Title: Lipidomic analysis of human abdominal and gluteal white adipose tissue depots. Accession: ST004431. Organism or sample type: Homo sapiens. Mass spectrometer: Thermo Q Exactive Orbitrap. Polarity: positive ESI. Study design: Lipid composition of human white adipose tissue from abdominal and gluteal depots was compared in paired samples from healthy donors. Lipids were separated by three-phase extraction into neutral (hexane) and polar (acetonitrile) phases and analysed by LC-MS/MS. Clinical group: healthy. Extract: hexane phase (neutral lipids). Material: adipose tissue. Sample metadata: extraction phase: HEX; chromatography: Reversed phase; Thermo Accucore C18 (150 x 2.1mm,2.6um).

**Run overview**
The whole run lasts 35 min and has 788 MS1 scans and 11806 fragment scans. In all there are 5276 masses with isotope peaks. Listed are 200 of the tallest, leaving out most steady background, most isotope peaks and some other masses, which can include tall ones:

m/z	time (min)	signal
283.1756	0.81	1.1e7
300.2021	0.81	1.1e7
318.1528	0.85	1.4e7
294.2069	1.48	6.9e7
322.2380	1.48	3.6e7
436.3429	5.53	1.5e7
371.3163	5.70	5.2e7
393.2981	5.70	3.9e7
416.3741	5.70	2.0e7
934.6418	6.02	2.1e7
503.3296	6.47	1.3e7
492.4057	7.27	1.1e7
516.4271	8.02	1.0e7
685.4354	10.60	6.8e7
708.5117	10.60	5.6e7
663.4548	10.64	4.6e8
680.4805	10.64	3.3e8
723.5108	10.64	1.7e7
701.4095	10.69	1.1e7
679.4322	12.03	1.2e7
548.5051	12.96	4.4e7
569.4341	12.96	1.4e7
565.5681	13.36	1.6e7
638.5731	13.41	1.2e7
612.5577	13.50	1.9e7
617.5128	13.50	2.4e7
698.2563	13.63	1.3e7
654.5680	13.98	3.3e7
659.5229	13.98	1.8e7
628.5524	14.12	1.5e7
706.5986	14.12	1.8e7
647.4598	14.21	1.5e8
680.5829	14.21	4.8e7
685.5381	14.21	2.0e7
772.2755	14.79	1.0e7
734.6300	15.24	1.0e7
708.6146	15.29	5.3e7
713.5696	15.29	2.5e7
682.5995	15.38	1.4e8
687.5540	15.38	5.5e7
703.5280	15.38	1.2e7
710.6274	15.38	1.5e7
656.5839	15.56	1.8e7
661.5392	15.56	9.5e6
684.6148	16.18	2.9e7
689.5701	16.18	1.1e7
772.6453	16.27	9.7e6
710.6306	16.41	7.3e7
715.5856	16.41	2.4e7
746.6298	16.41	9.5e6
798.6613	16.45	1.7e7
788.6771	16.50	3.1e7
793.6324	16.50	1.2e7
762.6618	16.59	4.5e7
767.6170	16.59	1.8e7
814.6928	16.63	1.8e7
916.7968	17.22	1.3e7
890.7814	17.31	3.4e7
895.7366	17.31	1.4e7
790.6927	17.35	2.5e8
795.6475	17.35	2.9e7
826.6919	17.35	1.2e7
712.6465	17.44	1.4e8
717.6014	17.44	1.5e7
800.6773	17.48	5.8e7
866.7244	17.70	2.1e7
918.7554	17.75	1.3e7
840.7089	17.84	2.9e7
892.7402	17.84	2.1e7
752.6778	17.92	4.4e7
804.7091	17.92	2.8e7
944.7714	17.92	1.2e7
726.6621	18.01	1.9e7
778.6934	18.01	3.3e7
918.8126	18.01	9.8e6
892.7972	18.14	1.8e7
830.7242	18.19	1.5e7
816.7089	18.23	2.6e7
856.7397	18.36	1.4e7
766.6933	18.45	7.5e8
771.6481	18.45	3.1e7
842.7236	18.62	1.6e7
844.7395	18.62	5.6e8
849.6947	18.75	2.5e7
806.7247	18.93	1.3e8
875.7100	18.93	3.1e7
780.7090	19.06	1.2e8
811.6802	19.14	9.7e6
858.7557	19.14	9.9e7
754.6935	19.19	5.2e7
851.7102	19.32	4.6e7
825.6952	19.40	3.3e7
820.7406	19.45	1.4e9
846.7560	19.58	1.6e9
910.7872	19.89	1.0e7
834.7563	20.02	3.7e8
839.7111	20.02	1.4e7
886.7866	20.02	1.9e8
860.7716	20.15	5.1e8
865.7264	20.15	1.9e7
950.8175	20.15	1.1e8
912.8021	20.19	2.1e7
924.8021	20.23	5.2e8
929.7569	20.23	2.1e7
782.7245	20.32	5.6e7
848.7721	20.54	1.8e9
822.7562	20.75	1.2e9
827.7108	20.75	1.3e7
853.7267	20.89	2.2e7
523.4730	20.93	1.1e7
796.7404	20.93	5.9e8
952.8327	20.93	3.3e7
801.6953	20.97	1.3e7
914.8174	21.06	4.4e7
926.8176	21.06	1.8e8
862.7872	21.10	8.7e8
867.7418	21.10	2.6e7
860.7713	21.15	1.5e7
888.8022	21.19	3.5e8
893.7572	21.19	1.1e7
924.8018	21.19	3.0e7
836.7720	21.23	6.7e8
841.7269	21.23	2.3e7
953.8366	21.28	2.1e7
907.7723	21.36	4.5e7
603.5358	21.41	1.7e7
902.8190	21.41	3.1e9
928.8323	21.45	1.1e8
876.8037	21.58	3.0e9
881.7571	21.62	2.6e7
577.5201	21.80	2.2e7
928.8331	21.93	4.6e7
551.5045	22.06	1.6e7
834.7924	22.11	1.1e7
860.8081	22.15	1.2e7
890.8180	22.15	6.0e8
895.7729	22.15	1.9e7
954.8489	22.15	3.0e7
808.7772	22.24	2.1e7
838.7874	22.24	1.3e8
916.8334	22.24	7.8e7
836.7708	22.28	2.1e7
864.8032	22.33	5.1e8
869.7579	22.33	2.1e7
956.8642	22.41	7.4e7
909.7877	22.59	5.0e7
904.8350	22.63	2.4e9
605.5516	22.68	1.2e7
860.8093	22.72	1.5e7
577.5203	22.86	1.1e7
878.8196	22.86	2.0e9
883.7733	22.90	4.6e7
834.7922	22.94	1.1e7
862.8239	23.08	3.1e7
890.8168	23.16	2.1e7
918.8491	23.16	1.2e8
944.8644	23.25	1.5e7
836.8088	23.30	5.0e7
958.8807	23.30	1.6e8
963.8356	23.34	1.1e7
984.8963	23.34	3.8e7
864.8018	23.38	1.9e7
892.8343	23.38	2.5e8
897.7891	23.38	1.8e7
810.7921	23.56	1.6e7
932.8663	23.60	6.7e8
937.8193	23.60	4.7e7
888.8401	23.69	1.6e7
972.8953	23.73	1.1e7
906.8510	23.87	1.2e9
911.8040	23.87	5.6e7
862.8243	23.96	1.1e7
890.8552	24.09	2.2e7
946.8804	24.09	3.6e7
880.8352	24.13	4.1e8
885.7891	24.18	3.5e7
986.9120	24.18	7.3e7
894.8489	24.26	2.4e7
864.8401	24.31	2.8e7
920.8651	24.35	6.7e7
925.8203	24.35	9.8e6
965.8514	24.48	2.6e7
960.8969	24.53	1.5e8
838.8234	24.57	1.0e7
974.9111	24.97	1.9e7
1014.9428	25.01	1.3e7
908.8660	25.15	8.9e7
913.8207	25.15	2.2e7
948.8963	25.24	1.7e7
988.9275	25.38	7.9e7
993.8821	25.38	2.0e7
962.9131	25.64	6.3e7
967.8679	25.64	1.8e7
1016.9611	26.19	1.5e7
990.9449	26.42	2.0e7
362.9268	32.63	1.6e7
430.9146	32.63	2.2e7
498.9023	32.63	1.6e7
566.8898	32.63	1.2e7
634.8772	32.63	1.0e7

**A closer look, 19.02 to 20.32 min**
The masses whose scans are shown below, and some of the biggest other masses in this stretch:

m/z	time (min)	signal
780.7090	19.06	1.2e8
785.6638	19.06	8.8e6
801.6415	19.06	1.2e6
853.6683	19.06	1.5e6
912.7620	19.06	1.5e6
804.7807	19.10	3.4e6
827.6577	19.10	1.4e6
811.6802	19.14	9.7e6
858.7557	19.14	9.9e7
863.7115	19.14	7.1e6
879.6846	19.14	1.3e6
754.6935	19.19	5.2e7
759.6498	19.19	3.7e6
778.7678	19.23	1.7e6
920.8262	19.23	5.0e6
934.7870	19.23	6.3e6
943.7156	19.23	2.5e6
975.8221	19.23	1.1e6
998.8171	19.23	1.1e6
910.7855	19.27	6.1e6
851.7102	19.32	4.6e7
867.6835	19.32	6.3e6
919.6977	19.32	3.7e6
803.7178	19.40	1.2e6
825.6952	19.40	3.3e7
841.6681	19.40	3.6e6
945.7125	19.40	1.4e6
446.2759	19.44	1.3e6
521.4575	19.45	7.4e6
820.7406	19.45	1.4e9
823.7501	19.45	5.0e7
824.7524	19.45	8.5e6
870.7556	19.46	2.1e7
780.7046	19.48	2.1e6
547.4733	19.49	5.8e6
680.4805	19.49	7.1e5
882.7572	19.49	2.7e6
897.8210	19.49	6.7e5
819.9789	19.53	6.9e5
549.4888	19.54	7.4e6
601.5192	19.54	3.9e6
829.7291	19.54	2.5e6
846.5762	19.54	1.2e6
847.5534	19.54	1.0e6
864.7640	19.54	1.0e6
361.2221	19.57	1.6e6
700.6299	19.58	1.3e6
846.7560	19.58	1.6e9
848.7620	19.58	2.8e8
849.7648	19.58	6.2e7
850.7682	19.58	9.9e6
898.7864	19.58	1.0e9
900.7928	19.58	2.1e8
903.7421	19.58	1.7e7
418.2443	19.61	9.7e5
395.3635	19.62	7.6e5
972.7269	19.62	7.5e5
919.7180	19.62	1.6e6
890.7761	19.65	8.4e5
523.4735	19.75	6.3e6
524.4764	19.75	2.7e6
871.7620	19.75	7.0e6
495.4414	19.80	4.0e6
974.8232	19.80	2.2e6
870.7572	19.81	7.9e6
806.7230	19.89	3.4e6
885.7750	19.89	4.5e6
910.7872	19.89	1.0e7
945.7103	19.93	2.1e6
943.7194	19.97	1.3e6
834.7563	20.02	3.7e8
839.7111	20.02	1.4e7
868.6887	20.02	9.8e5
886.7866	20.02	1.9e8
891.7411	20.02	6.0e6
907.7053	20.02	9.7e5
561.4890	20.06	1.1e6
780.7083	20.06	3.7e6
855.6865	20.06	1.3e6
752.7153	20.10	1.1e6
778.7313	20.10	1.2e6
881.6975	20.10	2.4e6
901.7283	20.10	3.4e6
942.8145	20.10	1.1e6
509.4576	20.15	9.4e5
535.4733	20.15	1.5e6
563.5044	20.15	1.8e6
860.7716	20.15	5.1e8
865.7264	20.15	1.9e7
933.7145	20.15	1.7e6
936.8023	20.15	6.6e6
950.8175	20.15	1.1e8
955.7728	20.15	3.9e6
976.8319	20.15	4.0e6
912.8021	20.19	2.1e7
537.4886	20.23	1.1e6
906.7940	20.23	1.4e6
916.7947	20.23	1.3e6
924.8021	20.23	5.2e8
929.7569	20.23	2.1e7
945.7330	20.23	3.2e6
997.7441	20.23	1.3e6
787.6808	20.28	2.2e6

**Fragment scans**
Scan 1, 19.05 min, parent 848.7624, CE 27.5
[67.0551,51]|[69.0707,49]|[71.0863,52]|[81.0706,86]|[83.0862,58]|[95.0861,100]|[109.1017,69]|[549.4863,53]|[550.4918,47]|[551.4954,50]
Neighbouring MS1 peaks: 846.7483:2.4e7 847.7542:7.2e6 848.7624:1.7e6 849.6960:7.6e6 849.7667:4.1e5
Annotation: Ion formula probably C53H100NO6+. The selected precursor is its M+2 isotope peak. Estimated probability 0.73.

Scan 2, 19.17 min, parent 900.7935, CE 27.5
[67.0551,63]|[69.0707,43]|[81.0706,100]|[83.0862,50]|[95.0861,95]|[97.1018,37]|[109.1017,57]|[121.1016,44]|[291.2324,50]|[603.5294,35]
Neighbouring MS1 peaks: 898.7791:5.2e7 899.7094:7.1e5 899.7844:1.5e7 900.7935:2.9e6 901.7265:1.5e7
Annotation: By mass alone: 109.1017 C8H13+, 97.1018 C7H13+, 95.0861 C7H11+, 83.0862 C6H11+, 81.0706 C6H9+, 69.0707 C5H9+, 67.0551 C5H7+. No formula scored well. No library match.

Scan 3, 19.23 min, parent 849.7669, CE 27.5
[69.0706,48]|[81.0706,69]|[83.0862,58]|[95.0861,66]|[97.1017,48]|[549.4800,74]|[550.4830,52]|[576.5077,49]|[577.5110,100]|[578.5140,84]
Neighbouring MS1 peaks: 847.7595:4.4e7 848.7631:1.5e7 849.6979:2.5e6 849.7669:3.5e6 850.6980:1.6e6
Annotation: Composition C52H101N2O6+; not identified further. This ion alone may not settle the call. Estimated probability 0.98.
Fragment ions:
  69.0706: C5H9+
  81.0706: C6H9+
  83.0862: C6H11+
  95.0861: C7H11+
  97.1017: C7H13+
  549.4800: C34H63NO4+•
  577.5110: C36H67NO4+•

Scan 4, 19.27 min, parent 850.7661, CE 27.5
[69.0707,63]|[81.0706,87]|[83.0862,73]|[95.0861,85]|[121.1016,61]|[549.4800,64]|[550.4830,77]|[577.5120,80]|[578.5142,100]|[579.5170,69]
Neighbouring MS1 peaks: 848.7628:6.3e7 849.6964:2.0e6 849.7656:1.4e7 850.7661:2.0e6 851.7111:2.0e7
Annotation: By mass alone: 95.0861 C7H11+, 83.0862 C6H11+, 81.0706 C6H9+, 69.0707 C5H9+. No formula scored well. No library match.

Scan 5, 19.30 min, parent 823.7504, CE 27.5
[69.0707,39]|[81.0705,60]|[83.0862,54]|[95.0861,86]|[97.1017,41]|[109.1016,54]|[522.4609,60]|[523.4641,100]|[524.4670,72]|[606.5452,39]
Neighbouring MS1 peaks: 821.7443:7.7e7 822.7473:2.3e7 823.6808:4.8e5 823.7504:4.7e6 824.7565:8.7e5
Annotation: Composition C50H99N2O6+; not identified further. This ion alone may not settle the call. Estimated probability 0.96.
Fragment ions:
  69.0707: C5H9+
  81.0705: C6H9+
  83.0862: C6H11+
  95.0861: C7H11+
  97.1017: C7H13+
  109.1016: C8H13+

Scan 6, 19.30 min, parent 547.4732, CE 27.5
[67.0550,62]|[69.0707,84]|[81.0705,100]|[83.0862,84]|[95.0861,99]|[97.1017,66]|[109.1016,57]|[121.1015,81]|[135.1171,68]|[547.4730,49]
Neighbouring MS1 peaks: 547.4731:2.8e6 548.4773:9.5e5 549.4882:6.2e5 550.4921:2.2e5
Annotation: Composition C35H63O4+; not identified further. Estimated probability 0.99.
Fragment ions:
  67.0550: C5H7+
  69.0707: C5H9+
  81.0705: C6H9+
  83.0862: C6H11+
  95.0861: C7H11+
  97.1017: C7H13+
  109.1016: C8H13+
  547.4730: C35H63O4+ precursor

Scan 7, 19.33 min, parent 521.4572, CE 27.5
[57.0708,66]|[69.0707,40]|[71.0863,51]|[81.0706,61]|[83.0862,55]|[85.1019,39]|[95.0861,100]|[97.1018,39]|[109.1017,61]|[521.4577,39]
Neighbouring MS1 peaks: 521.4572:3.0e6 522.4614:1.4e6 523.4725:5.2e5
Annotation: Composition C33H61O4+; not identified further. Estimated probability 0.99. Likely class: Glycerolipids.
Fragment ions:
  57.0708: C4H9+
  69.0707: C5H9+
  71.0863: C5H11+
  81.0706: C6H9+
  83.0862: C6H11+
  85.1019: C6H13+
  95.0861: C7H11+
  97.1018: C7H13+
  109.1017: C8H13+
  521.4577: C33H61O4+ precursor

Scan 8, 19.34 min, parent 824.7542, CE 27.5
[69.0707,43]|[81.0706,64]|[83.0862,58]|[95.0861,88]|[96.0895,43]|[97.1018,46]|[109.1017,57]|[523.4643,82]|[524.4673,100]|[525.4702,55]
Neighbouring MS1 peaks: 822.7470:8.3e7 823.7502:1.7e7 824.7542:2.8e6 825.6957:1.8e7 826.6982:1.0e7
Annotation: By mass alone: 109.1017 C8H13+, 97.1018 C7H13+, 95.0861 C7H11+, 83.0862 C6H11+, 81.0706 C6H9+, 69.0707 C5H9+. No formula scored well. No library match.

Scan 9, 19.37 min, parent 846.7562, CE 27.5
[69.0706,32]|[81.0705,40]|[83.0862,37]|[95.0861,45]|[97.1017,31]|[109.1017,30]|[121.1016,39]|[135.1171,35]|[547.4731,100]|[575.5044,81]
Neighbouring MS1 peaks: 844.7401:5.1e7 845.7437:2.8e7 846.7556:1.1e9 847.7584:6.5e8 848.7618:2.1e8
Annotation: [M+NH4]+ of TG 50:3, C53H96O6 (rule-based lipid annotation). Only the total of carbons and double bonds is known.
Fragment ions:
  69.0706: C5H9+
  81.0705: C6H9+
  83.0862: C6H11+
  95.0861: C7H11+
  97.1017: C7H13+
  109.1017: C8H13+
  547.4731: C35H63O4+
  575.5044: C37H67O4+

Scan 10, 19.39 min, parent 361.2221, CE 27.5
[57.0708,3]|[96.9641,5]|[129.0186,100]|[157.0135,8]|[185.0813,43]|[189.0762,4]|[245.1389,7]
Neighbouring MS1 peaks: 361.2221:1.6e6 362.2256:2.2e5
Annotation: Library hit: Tributyl citrate; C18H32O7; [M+H]+; CCCCOC(=O)CC(O)(CC(=O)OCCCC)C(=O)OCCCC.
Fragment ions:
  57.0708: C4H9+ (*CCCC)
  129.0186: C5H5O4+
  157.0135: C6H5O5+
  185.0813: C9H13O4+

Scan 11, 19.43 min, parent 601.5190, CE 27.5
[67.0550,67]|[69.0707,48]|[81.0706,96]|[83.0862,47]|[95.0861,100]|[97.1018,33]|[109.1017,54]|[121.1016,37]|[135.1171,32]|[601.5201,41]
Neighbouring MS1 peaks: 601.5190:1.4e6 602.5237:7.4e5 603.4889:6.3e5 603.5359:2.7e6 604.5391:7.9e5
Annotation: Likely formula C39H70O5 ([M+H-H2O]+, ion C39H69O4+). Estimated probability 0.90.
Fragment ions:
  67.0550: C5H7+
  69.0707: C5H9+
  81.0706: C6H9+
  83.0862: C6H11+
  95.0861: C7H11+
  97.1018: C7H13+
  109.1017: C8H13+
  601.5201: C39H69O4+ precursor

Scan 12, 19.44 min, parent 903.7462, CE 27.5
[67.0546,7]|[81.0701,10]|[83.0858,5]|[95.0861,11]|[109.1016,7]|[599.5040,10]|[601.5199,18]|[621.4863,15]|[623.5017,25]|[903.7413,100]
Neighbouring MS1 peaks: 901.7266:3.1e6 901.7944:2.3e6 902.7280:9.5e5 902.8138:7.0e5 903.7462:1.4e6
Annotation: Ion formula probably C57H100NaO6+.
Fragment ions:
  67.0546: C5H7+
  81.0701: C6H9+
  83.0858: C6H11+
  95.0861: C7H11+
  109.1016: C8H13+
  599.5040: C37H68NaO4+
  621.4863: C39H66NaO4+
  623.5017: C39H68NaO4+
  903.7413: C57H100NaO6+ precursor

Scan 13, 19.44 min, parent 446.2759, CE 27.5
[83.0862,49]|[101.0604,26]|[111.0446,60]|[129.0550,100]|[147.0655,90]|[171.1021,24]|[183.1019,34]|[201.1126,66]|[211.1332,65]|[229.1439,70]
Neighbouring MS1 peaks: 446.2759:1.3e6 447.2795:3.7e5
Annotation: Likely formula C22H36O8 ([M+NH4]+, ion C22H40NO8+). Estimated probability 0.92.
Fragment ions:
  83.0862: C6H11+
  101.0604: C5H9O2+
  111.0446: C6H7O2+
  129.0550: C6H9O3+
  147.0655: C6H11O4+
  171.1021: C9H15O3+
  183.1019: C10H15O3+
  201.1126: C10H17O4+
  211.1332: C12H19O3+
  229.1439: C12H21O4+
Ranked candidates for C22H36O8 [M+NH4]+:
  O=C1CCCCC(=O)OCCCCOC(=O)CCCCC(=O)OCCCCCCO1 (in silico), p=0.09
  CC1(C)COC(=O)CCCCC(=O)OCC(C)(C)COC(=O)CCCCC(=O)OC1, p=0.04
  O=C1CCCCCCC(=O)OCCCCOC(=O)CCCCC(=O)OCCCCO1 (in silico), p=0.03
  something else, p=0.84

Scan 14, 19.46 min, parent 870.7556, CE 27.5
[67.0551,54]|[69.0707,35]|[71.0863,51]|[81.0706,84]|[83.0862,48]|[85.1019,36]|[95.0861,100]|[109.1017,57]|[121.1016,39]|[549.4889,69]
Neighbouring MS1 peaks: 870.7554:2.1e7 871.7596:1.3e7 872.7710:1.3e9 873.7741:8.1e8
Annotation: Level 3: TG 52:5 | C55H96O6 | [M+NH4]+.
Fragment ions:
  67.0551: C5H7+
  69.0707: C5H9+
  71.0863: C5H11+
  81.0706: C6H9+
  83.0862: C6H11+
  85.1019: C6H13+
  95.0861: C7H11+
  109.1017: C8H13+
  549.4889: C35H65O4+

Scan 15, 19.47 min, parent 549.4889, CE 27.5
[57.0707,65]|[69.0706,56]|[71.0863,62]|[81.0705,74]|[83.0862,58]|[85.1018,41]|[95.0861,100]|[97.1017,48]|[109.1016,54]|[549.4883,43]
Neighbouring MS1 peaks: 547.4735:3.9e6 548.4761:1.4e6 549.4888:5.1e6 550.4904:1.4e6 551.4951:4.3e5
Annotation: Composition C35H65O4+; not identified further. Estimated probability 1.00.
Fragment ions:
  57.0707: C4H9+
  69.0706: C5H9+
  71.0863: C5H11+
  81.0705: C6H9+
  83.0862: C6H11+
  85.1018: C6H13+
  95.0861: C7H11+
  97.1017: C7H13+
  109.1016: C8H13+
  549.4883: C35H65O4+ precursor

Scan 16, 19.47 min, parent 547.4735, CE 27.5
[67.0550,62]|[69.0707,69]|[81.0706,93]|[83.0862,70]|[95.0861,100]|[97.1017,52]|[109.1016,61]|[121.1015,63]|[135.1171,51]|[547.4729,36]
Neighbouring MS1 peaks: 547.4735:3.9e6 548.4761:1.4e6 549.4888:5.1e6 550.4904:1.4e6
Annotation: Elutes with scan 9, whose fragments include this mass, so it may be a piece formed before the scan. From this scan alone: Composition C35H63O4+; not identified further. Estimated probability 0.99. Likely class: Glycerolipids.
Fragment ions:
  67.0550: C5H7+
  69.0707: C5H9+
  81.0706: C6H9+
  83.0862: C6H11+
  95.0861: C7H11+
  97.1017: C7H13+
  109.1016: C8H13+
  547.4729: C35H63O4+ precursor

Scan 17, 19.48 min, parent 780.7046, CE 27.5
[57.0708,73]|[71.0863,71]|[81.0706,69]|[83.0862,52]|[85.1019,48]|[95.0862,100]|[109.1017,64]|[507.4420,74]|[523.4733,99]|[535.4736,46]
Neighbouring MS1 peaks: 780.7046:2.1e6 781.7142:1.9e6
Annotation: Ion formula probably C48H94NO6+.
Fragment ions:
  57.0708: C4H9+
  71.0863: C5H11+
  81.0706: C6H9+
  83.0862: C6H11+
  85.1019: C6H13+
  95.0862: C7H11+
  109.1017: C8H13+
  507.4420: C32H59O4+
  523.4733: C33H63O4+
  535.4736: C34H63O4+

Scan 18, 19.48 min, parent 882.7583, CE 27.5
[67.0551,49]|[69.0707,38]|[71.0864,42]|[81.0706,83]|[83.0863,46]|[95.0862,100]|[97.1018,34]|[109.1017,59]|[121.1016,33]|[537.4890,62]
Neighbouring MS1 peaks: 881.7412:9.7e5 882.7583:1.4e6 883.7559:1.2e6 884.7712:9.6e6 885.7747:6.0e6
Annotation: Lipid: TG 53:6 (C56H96O6, [M+NH4]+). Only the total of carbons and double bonds is known.
Fragment ions:
  67.0551: C5H7+
  69.0707: C5H9+
  71.0864: C5H11+
  81.0706: C6H9+
  83.0863: C6H11+
  95.0862: C7H11+
  97.1018: C7H13+
  109.1017: C8H13+
  537.4890: C34H65O4+

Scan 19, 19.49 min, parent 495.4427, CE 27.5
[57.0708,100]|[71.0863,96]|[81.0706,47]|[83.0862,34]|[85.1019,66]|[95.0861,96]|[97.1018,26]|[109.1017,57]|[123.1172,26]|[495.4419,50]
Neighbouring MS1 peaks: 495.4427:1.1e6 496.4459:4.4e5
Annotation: Likely formula C31H60O5 ([M+H-H2O]+, ion C31H59O4+). Estimated probability 1.00.
Fragment ions:
  57.0708: C4H9+
  71.0863: C5H11+
  81.0706: C6H9+
  83.0862: C6H11+
  85.1019: C6H13+
  95.0861: C7H11+
  97.1018: C7H13+
  109.1017: C8H13+
  495.4419: C31H59O4+ precursor

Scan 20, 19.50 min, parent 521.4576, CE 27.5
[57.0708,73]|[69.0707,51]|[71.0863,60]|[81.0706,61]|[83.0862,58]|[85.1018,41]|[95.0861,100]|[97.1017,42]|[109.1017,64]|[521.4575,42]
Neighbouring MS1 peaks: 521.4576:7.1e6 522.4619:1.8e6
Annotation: Composition C33H61O4+; not identified further. Estimated probability 0.99.
Fragment ions:
  57.0708: C4H9+
  69.0707: C5H9+
  71.0863: C5H11+
  81.0706: C6H9+
  83.0862: C6H11+
  85.1018: C6H13+
  95.0861: C7H11+
  97.1017: C7H13+
  109.1017: C8H13+
  521.4575: C33H61O4+ precursor

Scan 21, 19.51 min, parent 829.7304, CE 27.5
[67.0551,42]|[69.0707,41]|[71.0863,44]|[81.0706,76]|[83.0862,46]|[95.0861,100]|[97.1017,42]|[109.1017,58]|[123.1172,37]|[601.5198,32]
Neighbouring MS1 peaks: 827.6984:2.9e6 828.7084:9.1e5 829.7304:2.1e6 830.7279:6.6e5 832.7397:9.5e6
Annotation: Appears at about the same time as scan 9, and the two masses fit one molecule, C53H96O6, as [M+NH4]+ there and [M+H]+ here. The ion is then C53H97O6+.
Fragment ions:
  67.0551: C5H7+
  69.0707: C5H9+
  71.0863: C5H11+
  81.0706: C6H9+
  83.0862: C6H11+
  95.0861: C7H11+
  97.1017: C7H13+
  109.1017: C8H13+
  601.5198: C39H69O4+

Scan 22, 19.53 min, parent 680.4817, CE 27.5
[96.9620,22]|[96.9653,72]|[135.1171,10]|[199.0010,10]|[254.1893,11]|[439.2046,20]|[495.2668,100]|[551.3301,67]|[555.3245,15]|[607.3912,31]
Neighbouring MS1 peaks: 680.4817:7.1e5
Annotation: Composition C42H67NO4P+; not identified further. This ion alone may not settle the call. Estimated probability 0.95.
Fragment ions:
  254.1893: C11H29NO3P+
  439.2046: C26H32O4P+
  495.2668: C30H40O4P+
  551.3301: C34H48O4P+

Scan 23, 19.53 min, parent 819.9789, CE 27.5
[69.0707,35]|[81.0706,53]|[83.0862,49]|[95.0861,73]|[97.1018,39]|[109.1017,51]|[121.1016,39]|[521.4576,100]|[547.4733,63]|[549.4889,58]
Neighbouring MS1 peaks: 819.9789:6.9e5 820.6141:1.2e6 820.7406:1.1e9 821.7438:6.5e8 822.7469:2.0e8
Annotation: By mass alone: 109.1017 C8H13+, 97.1018 C7H13+, 95.0861 C7H11+, 83.0862 C6H11+, 81.0706 C6H9+, 69.0707 C5H9+. No formula scored well. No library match. The spectrum may be mixed.

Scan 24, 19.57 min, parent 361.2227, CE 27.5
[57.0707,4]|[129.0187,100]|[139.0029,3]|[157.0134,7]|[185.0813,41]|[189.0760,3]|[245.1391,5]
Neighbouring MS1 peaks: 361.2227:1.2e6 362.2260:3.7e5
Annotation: Putatively Tributyl citrate (C18H32O7, [M+H]+): CCCCOC(=O)CC(O)(CC(=O)OCCCC)C(=O)OCCCC Regioisomers cannot be ruled out by MS2.
Fragment ions:
  57.0707: C4H9+ (*CCCC)
  129.0187: C5H5O4+
  157.0134: C6H5O5+
  185.0813: C9H13O4+

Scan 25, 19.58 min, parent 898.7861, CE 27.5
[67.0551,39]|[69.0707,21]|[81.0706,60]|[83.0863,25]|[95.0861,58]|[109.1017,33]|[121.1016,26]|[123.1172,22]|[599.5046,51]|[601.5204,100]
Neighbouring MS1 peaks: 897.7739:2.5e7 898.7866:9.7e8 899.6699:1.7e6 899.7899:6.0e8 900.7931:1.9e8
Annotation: Appears at about the same time as scan 12, and the two masses fit one molecule, C57H100O6, as [M+Na]+ there and [M+NH4]+ here. [M+NH4]+ of TG 54:5, C57H100O6 (rule-based lipid annotation).
Fragment ions:
  67.0551: C5H7+
  69.0707: C5H9+
  81.0706: C6H9+
  83.0863: C6H11+
  95.0861: C7H11+
  109.1017: C8H13+
  599.5046: C39H67O4+
  601.5204: C39H69O4+

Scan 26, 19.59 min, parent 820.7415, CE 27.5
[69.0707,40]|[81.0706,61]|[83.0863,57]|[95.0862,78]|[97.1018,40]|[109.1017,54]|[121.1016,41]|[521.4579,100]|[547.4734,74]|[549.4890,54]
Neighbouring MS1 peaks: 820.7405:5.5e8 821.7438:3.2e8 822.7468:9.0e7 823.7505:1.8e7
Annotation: Lipid: TG 48:2 (C51H94O6, [M+NH4]+). Sum composition; the individual chains are not resolved.
Fragment ions:
  69.0707: C5H9+
  81.0706: C6H9+
  83.0863: C6H11+
  95.0862: C7H11+
  97.1018: C7H13+
  109.1017: C8H13+
  521.4579: C33H61O4+
  547.4734: C35H63O4+
  549.4890: C35H65O4+

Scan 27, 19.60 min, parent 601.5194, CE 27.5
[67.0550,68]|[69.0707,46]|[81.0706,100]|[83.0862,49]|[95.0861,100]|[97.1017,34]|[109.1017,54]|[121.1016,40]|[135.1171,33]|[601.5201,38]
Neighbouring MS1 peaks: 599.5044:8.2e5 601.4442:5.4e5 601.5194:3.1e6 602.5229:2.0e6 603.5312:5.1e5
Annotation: Comes out with scan 25, which has this ion among its fragments, so it may be a piece formed before the scan. Without that clue: Likely formula C39H70O5 ([M+H-H2O]+, ion C39H69O4+). Estimated probability 0.90.
Fragment ions:
  67.0550: C5H7+
  69.0707: C5H9+
  81.0706: C6H9+
  83.0862: C6H11+
  95.0861: C7H11+
  97.1017: C7H13+
  109.1017: C8H13+
  601.5201: C39H69O4+ precursor

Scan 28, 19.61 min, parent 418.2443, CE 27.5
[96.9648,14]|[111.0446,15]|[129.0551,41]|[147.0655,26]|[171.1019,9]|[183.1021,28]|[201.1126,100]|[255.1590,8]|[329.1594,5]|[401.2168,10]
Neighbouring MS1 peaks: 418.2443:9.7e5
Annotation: Composition C20H36NO8+; not identified further. Estimated probability 1.00.
Fragment ions:
  111.0446: C6H7O2+
  129.0551: C6H9O3+
  147.0655: C6H11O4+
  171.1019: C9H15O3+
  183.1021: C10H15O3+
  201.1126: C10H17O4+

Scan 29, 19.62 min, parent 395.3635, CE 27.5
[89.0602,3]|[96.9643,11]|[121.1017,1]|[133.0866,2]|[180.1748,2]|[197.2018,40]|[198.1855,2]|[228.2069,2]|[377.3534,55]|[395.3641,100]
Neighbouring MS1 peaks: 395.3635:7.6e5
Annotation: Ion formula probably C24H47N2O2+. Estimated probability 0.78.
Fragment ions:
  197.2018: C12H25N2+
  377.3534: C24H45N2O+ (H2O lost)
  395.3641: C24H47N2O2+ precursor

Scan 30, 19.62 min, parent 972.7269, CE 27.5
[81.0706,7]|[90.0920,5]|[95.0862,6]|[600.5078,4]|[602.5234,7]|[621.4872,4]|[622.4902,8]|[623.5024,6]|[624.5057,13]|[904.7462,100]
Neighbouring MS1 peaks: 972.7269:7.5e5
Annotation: By mass alone: 95.0862 C7H11+, 90.0920 C4H12NO+, 81.0706 C6H9+. No formula scored well. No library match.

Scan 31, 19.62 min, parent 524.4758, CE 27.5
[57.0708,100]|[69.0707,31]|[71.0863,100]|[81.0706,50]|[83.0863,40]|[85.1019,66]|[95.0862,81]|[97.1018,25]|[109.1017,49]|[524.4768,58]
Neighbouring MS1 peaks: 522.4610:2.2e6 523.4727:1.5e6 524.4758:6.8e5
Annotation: Ion formula probably C33H63O4+.

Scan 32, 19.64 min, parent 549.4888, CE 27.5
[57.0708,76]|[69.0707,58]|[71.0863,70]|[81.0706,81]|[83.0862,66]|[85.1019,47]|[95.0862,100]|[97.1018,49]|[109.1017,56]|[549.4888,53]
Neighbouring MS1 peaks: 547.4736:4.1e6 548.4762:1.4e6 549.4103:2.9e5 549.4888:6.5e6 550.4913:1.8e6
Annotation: Comes out with scan 26, whose fragments include this mass, so it may be a piece formed before the scan. From this scan alone: Composition C35H65O4+; not identified further. Estimated probability 1.00.
Fragment ions:
  57.0708: C4H9+
  69.0707: C5H9+
  71.0863: C5H11+
  81.0706: C6H9+
  83.0862: C6H11+
  85.1019: C6H13+
  95.0862: C7H11+
  97.1018: C7H13+
  109.1017: C8H13+
  549.4888: C35H65O4+ precursor

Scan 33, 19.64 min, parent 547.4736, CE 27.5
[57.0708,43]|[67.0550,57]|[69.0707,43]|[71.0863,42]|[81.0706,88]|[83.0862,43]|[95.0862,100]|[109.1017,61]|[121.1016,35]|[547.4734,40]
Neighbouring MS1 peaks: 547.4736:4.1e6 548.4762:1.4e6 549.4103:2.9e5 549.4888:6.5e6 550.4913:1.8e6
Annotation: This mass peaks at the same time as that of scan 9, whose fragments include this mass, so it may be a piece broken off in the ion source. Going by this scan only: Composition C35H63O4+; not identified further. Estimated probability 0.99.
Fragment ions:
  57.0708: C4H9+
  67.0550: C5H7+
  69.0707: C5H9+
  71.0863: C5H11+
  81.0706: C6H9+
  83.0862: C6H11+
  95.0862: C7H11+
  109.1017: C8H13+
  547.4734: C35H63O4+ precursor

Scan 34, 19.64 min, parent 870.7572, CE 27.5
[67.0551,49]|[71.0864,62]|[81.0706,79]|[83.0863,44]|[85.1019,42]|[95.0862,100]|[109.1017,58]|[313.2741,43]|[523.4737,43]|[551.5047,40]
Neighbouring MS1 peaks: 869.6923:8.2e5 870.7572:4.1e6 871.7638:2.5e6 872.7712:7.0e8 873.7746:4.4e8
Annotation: [M+NH4]+ of TG 52:5, C55H96O6 (rule-based lipid annotation). Sum composition; the individual chains are not resolved.
Fragment ions:
  67.0551: C5H7+
  71.0864: C5H11+
  81.0706: C6H9+
  83.0863: C6H11+
  85.1019: C6H13+
  95.0862: C7H11+
  109.1017: C8H13+
  313.2741: C19H37O3+
  523.4737: C33H63O4+
  551.5047: C35H67O4+

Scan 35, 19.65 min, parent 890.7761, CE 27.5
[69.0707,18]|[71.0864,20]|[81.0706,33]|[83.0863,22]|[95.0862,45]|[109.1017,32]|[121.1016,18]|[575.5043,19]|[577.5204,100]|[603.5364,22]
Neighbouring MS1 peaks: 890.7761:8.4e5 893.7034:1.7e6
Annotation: By mass alone: 109.1017 C8H13+, 95.0862 C7H11+, 83.0863 C6H11+, 81.0706 C6H9+, 71.0864 C5H11+, 69.0707 C5H9+. No formula scored well. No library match.

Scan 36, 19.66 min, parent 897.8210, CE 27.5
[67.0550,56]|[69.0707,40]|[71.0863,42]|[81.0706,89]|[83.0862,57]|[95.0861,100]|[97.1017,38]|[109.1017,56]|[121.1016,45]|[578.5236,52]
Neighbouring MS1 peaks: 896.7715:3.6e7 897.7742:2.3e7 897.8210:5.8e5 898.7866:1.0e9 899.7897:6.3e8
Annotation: By mass alone: 109.1017 C8H13+, 97.1017 C7H13+, 95.0861 C7H11+, 83.0862 C6H11+, 81.0706 C6H9+, 71.0863 C5H11+, 69.0707 C5H9+, 67.0550 C5H7+. No formula scored well. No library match. The spectrum may be mixed.

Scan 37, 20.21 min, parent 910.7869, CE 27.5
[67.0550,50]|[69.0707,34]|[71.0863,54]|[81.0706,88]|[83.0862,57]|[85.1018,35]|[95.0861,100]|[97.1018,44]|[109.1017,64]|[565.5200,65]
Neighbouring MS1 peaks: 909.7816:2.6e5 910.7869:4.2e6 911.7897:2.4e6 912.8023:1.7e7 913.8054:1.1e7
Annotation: Level 3: TG 55:6 | C58H100O6 | [M+NH4]+. Only the total of carbons and double bonds is known.
Fragment ions:
  67.0550: C5H7+
  69.0707: C5H9+
  71.0863: C5H11+
  81.0706: C6H9+
  83.0862: C6H11+
  85.1018: C6H13+
  95.0861: C7H11+
  97.1018: C7H13+
  109.1017: C8H13+
  565.5200: C36H69O4+

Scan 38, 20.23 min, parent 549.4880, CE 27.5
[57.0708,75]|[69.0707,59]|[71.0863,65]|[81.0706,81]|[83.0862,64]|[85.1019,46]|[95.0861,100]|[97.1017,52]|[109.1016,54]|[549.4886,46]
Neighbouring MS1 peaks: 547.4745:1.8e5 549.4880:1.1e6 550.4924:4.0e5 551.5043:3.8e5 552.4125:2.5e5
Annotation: This mass peaks at the same time as that of scan 26, whose fragments include this mass, so it may be a piece broken off in the ion source. From this scan alone: Composition C35H65O4+; not identified further. Estimated probability 1.00.
Fragment ions:
  57.0708: C4H9+
  69.0707: C5H9+
  71.0863: C5H11+
  81.0706: C6H9+
  83.0862: C6H11+
  85.1019: C6H13+
  95.0861: C7H11+
  97.1017: C7H13+
  109.1016: C8H13+
  549.4886: C35H65O4+ precursor

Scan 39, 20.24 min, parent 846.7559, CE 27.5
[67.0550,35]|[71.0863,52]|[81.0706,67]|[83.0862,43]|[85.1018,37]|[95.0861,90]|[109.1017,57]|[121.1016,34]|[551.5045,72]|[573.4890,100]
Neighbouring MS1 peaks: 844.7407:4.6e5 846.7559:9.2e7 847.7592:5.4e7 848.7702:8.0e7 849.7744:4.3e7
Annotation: Level 3: TG 50:3 | C53H96O6 | [M+NH4]+. Only the total of carbons and double bonds is known.
Fragment ions:
  67.0550: C5H7+
  71.0863: C5H11+
  81.0706: C6H9+
  83.0862: C6H11+
  85.1018: C6H13+
  95.0861: C7H11+
  109.1017: C8H13+
  551.5045: C35H67O4+
  573.4890: C37H65O4+

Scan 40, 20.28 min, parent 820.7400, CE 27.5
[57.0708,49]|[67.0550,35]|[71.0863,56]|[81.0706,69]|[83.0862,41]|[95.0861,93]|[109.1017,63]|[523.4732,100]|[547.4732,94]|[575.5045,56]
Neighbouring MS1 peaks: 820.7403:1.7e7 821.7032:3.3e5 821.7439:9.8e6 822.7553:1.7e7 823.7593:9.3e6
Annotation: Level 3: TG 48:2 | C51H94O6 | [M+NH4]+. Only the total of carbons and double bonds is known.
Fragment ions:
  57.0708: C4H9+
  67.0550: C5H7+
  71.0863: C5H11+
  81.0706: C6H9+
  83.0862: C6H11+
  95.0861: C7H11+
  109.1017: C8H13+
  523.4732: C33H63O4+
  547.4732: C35H63O4+
  575.5045: C37H67O4+

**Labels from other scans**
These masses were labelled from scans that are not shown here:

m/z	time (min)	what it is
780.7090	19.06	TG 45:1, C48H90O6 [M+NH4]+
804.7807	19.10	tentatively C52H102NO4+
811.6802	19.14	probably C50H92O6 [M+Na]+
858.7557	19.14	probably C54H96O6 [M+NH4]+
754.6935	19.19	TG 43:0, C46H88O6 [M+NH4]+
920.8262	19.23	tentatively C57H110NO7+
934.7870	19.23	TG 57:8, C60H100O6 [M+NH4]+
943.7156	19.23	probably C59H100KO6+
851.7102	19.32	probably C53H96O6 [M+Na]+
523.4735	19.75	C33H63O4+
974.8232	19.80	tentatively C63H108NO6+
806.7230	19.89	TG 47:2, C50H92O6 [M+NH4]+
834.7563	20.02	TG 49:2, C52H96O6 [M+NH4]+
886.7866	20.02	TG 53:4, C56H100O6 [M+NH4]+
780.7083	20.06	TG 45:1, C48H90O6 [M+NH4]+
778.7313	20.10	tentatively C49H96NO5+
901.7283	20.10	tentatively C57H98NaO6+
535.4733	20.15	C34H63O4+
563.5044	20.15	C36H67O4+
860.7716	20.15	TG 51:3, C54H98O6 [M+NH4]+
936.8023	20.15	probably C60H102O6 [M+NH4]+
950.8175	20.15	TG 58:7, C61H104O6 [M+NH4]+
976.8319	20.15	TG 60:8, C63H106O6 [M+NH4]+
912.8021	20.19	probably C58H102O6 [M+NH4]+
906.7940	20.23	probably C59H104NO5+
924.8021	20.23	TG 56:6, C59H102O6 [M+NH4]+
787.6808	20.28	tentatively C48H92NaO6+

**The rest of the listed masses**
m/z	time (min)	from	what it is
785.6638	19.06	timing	probably [M+Na]+ of the molecule that gives 780.7090 (TG 45:1)
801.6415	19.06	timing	probably [M+K]+ of the molecule that gives 780.7090 (TG 45:1)
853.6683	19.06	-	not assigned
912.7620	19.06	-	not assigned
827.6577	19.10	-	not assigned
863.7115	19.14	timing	probably [M+Na]+ of the molecule that gives 858.7557 (C54H96O6)
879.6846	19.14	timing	probably [M+K]+ of the molecule that gives 858.7557 (C54H96O6)
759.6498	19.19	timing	probably [M+Na]+ of the molecule that gives 754.6935 (TG 43:0)
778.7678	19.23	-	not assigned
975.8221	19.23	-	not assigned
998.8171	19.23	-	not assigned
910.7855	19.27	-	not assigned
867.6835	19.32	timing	probably [M+K]+ of the molecule that gives 851.7102 (C53H96O6)
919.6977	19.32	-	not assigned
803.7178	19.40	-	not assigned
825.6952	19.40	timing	probably [M+Na]+ of the molecule that gives 820.7406 (TG 48:2)
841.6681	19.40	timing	probably [M+K]+ of the molecule that gives 820.7406 (TG 48:2)
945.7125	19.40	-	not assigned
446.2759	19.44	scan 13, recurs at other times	probably C22H36O8 [M+NH4]+ (perhaps background, or a peak's tail)
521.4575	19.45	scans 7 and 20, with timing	C33H61O4+, probably an in-source fragment of the molecule that gives 820.7406 (TG 48:2)
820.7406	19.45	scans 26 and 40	TG 48:2, C51H94O6 [M+NH4]+
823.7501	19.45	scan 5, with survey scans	probably an isotope peak of 820.7406, and not the ion that its scan alone suggests
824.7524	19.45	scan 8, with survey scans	probably an isotope peak of 820.7406
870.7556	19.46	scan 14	TG 52:5, C55H96O6 [M+NH4]+
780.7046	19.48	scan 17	tentatively C48H94NO6+
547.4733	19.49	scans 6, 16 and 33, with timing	C35H63O4+, probably an in-source fragment of the molecule that gives 846.7560 (TG 50:3)
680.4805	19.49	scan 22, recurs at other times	probably C42H67NO4P+ (perhaps background, or a peak's tail)
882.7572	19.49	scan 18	TG 53:6, C56H96O6 [M+NH4]+
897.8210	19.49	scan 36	not assigned
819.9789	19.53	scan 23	not assigned
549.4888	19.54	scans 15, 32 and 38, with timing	C35H65O4+, probably an in-source fragment of the molecule that gives 820.7406 (TG 48:2)
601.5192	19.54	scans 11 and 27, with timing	C39H69O4+, probably an in-source fragment of the molecule that gives 898.7864 (TG 54:5)
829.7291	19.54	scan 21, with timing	probably [M+H]+ of the molecule that gives 846.7560 (TG 50:3)
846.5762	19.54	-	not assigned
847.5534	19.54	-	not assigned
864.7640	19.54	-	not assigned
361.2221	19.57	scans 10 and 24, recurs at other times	putatively Tributyl citrate, C18H32O7 [M+H]+, usually a lab contaminant (perhaps background, or a peak's tail)
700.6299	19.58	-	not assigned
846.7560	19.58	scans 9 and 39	TG 50:3, C53H96O6 [M+NH4]+
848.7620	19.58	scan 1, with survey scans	probably an isotope peak of 846.7560
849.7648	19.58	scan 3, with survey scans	probably an isotope peak of 846.7560, and not the ion that its scan alone suggests
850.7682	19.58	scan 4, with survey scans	probably an isotope peak of 846.7560
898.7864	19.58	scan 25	TG 54:5, C57H100O6 [M+NH4]+
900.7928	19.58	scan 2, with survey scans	probably an isotope peak of 898.7864
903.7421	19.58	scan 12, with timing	probably [M+Na]+ of the molecule that gives 898.7864 (TG 54:5)
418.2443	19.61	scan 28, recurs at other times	C20H36NO8+ (perhaps background, or a peak's tail)
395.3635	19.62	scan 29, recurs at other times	tentatively C24H47N2O2+ (perhaps background, or a peak's tail)
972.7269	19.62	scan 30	not assigned
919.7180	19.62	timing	probably [M+K]+ of the molecule that gives 898.7864 (TG 54:5)
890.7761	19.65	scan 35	not assigned
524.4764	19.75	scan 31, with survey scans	probably an isotope peak of 523.4735
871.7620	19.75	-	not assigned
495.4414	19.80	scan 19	probably C31H60O5 [M+H-H2O]+
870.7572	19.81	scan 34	TG 52:5, C55H96O6 [M+NH4]+
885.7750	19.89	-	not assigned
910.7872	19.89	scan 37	TG 55:6, C58H100O6 [M+NH4]+
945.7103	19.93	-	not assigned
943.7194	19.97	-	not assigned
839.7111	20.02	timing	probably [M+Na]+ of the molecule that gives 834.7563 (TG 49:2)
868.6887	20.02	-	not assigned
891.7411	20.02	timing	probably [M+Na]+ of the molecule that gives 886.7866 (TG 53:4)
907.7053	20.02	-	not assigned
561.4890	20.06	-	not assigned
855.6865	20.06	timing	probably [M+K]+ of the molecule that gives 834.7563 (TG 49:2)
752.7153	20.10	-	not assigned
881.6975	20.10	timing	probably [M+K]+ of the molecule that gives 860.7716 (TG 51:3)
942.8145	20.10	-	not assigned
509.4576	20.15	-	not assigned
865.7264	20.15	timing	probably [M+Na]+ of the molecule that gives 860.7716 (TG 51:3)
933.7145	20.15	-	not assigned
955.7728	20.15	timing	probably [M+Na]+ of the molecule that gives 950.8175 (TG 58:7)
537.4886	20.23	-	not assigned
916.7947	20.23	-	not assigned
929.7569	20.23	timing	probably [M+Na]+ of the molecule that gives 924.8021 (TG 56:6)
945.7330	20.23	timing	probably [M+K]+ of the molecule that gives 924.8021 (TG 56:6)
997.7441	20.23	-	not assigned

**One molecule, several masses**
- At 19.06 min, 3 masses probably come from one molecule, TG 45:1 (C48H90O6): 780.7090 [M+NH4]+, 785.6638 [M+Na]+ and 801.6415 [M+K]+.
- At 19.14 min, 3 masses probably come from one molecule, C54H96O6: 858.7557 [M+NH4]+, 863.7115 [M+Na]+ and 879.6846 [M+K]+.
- At 19.19 min, 2 masses probably come from one molecule, TG 43:0 (C46H88O6): 754.6935 [M+NH4]+ and 759.6498 [M+Na]+.
- At 19.32 min, 2 masses probably come from one molecule, C53H96O6: 851.7102 [M+Na]+ and 867.6835 [M+K]+.
- At 19.45 min, 5 masses probably come from one molecule, TG 48:2 (C51H94O6): 820.7406 [M+NH4]+, 825.6952 [M+Na]+, 841.6681 [M+K]+, 521.4575 fragment and 549.4888 fragment.
- At 19.58 min, 3 masses probably come from one molecule, TG 50:3 (C53H96O6): 846.7560 [M+NH4]+, 829.7291 [M+H]+ and 547.4733 fragment.
- At 19.58 min, 4 masses probably come from one molecule, TG 54:5 (C57H100O6): 898.7864 [M+NH4]+, 903.7421 [M+Na]+, 919.7180 [M+K]+ and 601.5192 fragment.
- At 20.02 min, 3 masses probably come from one molecule, TG 49:2 (C52H96O6): 834.7563 [M+NH4]+, 839.7111 [M+Na]+ and 855.6865 [M+K]+.
- At 20.02 min, 2 masses probably come from one molecule, TG 53:4 (C56H100O6): 886.7866 [M+NH4]+ and 891.7411 [M+Na]+.
- At 20.15 min, 3 masses probably come from one molecule, TG 51:3 (C54H98O6): 860.7716 [M+NH4]+, 865.7264 [M+Na]+ and 881.6975 [M+K]+.
- At 20.15 min, 2 masses probably come from one molecule, TG 58:7 (C61H104O6): 950.8175 [M+NH4]+ and 955.7728 [M+Na]+.
- At 20.23 min, 3 masses probably come from one molecule, TG 56:6 (C59H102O6): 924.8021 [M+NH4]+, 929.7569 [M+Na]+ and 945.7330 [M+K]+.